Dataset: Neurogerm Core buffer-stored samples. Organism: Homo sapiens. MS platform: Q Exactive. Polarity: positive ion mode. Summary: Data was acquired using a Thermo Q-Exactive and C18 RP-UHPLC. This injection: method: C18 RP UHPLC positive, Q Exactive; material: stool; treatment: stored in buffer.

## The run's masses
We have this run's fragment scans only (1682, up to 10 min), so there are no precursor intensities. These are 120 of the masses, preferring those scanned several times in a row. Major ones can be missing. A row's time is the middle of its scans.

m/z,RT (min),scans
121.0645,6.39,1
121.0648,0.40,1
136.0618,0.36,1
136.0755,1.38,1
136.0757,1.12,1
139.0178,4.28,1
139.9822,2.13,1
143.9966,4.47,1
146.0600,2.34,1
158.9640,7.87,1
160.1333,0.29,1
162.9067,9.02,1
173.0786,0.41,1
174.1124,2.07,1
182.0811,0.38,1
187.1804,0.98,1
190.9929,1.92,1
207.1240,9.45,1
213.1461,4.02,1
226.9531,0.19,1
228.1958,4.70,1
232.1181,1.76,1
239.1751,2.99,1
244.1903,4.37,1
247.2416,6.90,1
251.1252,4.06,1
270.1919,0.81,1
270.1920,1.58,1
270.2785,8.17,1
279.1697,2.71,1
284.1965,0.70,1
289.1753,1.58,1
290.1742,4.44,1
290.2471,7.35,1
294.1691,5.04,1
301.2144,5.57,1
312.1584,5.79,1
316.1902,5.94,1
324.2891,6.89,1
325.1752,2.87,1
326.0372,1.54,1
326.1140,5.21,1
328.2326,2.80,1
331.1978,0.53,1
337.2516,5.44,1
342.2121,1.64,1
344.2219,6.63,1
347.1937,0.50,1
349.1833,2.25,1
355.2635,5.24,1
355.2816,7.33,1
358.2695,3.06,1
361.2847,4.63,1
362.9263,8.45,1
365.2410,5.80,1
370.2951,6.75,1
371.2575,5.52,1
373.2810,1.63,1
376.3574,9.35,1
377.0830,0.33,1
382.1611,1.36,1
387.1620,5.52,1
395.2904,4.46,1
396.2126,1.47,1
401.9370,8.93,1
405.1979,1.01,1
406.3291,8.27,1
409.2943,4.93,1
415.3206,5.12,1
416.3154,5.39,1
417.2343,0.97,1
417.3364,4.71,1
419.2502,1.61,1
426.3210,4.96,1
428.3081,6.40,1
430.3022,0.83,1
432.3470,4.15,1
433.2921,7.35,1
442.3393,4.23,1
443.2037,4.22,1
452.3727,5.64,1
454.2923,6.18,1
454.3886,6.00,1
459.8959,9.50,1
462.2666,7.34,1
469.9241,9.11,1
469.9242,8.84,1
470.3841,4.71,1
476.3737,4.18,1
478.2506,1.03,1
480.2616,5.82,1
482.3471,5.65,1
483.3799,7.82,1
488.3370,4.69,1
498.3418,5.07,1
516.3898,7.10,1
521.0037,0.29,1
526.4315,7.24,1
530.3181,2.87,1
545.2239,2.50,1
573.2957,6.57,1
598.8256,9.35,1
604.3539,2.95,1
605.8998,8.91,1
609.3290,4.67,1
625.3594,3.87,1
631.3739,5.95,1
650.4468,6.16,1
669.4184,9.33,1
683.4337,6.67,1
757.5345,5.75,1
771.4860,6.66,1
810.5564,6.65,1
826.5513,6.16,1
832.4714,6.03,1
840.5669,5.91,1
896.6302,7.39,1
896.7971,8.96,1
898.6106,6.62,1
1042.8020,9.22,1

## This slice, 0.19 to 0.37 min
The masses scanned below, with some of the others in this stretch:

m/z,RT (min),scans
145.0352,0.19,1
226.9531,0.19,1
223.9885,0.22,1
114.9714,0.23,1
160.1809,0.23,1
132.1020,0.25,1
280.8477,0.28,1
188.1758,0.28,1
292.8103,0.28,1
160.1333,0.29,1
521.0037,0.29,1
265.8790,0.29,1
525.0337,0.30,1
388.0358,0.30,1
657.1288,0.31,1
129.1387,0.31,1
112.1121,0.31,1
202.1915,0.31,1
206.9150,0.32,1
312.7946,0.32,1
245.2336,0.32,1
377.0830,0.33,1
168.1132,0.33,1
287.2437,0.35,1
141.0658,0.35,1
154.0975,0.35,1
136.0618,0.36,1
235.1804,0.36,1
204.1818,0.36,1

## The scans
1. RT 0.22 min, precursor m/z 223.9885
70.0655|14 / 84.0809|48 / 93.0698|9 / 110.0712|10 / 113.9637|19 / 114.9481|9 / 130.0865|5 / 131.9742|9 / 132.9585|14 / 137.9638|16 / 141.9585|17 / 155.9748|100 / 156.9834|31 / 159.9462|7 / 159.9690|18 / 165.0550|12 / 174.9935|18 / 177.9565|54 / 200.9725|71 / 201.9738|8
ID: Likely inorganic or metal-containing ion. Confidence 0.80.

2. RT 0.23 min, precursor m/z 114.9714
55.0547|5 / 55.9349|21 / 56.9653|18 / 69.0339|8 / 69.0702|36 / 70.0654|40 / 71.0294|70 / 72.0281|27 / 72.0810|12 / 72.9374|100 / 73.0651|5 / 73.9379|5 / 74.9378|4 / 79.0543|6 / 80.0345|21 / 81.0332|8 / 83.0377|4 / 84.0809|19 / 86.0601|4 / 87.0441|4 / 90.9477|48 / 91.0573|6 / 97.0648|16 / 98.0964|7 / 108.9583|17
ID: No confident formula. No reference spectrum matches.

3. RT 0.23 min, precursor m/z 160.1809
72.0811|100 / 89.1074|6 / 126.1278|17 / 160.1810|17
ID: Composition C8H22N3+; not identified further. Confidence 1.00. Class: Organonitrogen compounds.

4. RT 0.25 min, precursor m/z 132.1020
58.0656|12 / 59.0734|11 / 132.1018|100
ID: Composition C6H14NO2+; not identified further. Confidence 1.00.

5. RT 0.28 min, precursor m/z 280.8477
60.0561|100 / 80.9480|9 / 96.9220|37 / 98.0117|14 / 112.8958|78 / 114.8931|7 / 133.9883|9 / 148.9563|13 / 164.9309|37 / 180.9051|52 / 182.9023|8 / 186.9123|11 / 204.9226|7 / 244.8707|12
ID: Likely inorganic or metal-containing ion. Confidence 0.80.

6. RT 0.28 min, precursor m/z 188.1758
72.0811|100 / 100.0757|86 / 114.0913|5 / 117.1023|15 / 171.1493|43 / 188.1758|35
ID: Level 2: N1-Acetylspermidine | C9H21N3O | [M+H]+ | CC(=O)NCCCNCCCCN. Compound class: Organic acids and derivatives > Carboximidic acids and derivatives.

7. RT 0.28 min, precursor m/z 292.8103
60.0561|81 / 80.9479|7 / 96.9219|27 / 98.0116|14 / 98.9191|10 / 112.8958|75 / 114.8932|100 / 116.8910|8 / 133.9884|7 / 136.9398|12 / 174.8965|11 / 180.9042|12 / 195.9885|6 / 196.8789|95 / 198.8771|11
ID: Likely inorganic or metal-containing ion. Confidence 0.80.

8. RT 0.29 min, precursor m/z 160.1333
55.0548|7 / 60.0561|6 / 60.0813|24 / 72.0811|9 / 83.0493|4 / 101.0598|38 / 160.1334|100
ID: Composition C8H18NO2+; not identified further. Confidence 1.00.

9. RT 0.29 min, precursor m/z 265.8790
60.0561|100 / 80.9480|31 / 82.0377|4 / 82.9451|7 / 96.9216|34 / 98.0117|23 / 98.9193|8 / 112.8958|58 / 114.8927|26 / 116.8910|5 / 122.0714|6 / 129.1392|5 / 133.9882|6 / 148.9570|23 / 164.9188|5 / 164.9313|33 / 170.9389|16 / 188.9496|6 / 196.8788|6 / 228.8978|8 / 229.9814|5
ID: Likely inorganic or metal-containing ion. Confidence 0.80.

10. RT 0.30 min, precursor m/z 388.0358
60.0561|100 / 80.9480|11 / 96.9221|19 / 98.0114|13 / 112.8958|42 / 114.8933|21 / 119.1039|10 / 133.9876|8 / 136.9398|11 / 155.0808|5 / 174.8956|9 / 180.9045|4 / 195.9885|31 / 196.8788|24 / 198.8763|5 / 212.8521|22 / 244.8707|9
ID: Likely inorganic or metal-containing ion. Confidence 0.80.

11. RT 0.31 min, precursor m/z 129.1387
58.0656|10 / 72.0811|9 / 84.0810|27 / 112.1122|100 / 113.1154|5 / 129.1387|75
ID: Fragments: 112.1122 C7H14N+, 84.0810 C5H10N+, 58.0656 C3H8N+. Composition C7H17N2+; not identified further. Confidence 1.00. Class: Organonitrogen compounds. May be an in-source fragment.

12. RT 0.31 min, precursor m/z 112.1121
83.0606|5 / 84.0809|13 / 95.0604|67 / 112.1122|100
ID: Precursor loses C2H4 to 84.0809. Composition C7H14N+; not identified further. May be an in-source fragment.

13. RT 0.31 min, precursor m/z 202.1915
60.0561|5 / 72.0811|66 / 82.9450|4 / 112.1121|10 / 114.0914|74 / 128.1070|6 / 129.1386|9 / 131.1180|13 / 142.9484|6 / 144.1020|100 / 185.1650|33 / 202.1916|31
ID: Precursor loses NH3 to 185.1650. Fragment formulas: 185.1650 C10H21N2O+, 131.1180 C6H15N2O+, 129.1386 C7H17N2+, 114.0914 C6H12NO+, 112.1121 C7H14N+, 72.0811 C4H10N+. C10H24N3O+; most likely C10H23N3O as [M+H]+. No structure assigned. Confidence 0.96.
Structure candidates for C10H23N3O [M+H]+, most likely first: N-[4-(4-aminobutylamino)butyl]acetamide, CC(=O)NCCCCNCCCCN, p=0.07 | N-[3-(4-aminobutylamino)propyl]propanamide, CCC(=O)NCCCNCCCCN (in silico), p=0.07 | CCC(=O)NCCCCNCCCN (in silico), p=0.03 | none of these, p=0.83

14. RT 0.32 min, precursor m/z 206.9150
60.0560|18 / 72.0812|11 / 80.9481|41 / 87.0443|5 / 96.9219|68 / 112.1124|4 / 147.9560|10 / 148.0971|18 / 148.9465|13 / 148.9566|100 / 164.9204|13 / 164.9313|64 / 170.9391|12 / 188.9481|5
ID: Likely inorganic or metal-containing ion. Confidence 0.80.

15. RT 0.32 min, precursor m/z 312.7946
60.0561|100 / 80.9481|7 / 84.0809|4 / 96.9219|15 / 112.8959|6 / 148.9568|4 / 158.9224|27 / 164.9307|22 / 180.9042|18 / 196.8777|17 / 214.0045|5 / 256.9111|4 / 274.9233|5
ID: Likely inorganic or metal-containing ion. Confidence 0.80.

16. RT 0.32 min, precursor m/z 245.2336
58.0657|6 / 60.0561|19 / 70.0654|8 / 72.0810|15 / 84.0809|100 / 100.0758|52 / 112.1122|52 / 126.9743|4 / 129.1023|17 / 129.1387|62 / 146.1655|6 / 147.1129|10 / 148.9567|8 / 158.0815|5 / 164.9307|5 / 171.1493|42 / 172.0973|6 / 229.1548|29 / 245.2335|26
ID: Assigned ions: 129.1387 C7H17N2+, 112.1122 C7H14N+, 84.0809 C5H10N+. [M+H]+ of C12H28N4O. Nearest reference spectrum N1-acetylspermine, C(CCN)NCCCCNCCCNC(C)=O; the fit is partial, so an isomer is as likely. Class: Organic acids and derivatives > Carboxylic acids and derivatives.

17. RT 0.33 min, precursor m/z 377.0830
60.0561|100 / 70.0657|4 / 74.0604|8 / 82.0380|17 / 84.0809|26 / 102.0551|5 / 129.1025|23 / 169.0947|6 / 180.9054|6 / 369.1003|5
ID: By mass alone: 129.1025 C6H13N2O+, 84.0809 C5H10N+, 74.0604 C3H8NO+. Possible markers: 84.0809 (lysine or pipecolate immonium). No confident formula. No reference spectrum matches.

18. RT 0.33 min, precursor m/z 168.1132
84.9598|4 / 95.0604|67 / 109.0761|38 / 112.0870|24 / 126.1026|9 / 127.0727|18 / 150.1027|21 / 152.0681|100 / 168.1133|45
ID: Precursor loses H2O to 150.1027. C8H14N3O+; most likely C8H13N3O as [M+H]+. No structure assigned. Confidence 0.91.

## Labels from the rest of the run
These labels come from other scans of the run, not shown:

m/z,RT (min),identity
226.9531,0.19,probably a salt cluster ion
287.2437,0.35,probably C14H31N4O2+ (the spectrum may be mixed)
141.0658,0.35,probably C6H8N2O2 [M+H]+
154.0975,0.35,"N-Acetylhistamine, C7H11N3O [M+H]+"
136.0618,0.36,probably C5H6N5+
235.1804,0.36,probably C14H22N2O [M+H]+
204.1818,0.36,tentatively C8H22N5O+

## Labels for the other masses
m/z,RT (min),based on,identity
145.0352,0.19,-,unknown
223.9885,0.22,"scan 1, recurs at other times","probably an inorganic or metal-containing ion (perhaps background, or a peak's tail)"
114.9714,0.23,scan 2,unknown
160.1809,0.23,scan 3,C8H22N3+
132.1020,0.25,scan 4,C6H14NO2+
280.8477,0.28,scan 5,probably an inorganic or metal-containing ion
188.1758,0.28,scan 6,"putatively N1-Acetylspermidine, C9H21N3O [M+H]+"
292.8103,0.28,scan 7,probably an inorganic or metal-containing ion
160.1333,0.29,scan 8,C8H18NO2+
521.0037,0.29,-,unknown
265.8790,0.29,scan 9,probably an inorganic or metal-containing ion
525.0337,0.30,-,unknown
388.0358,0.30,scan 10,probably an inorganic or metal-containing ion
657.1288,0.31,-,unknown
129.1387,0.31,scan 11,C7H17N2+
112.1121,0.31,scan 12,probably C7H14N+
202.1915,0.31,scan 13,probably C10H23N3O [M+H]+
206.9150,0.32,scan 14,probably an inorganic or metal-containing ion
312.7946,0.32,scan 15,probably an inorganic or metal-containing ion
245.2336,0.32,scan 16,"tentatively N1-acetylspermine or an isomer, C12H28N4O [M+H]+"
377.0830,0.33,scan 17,unknown
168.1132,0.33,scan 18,probably C8H13N3O [M+H]+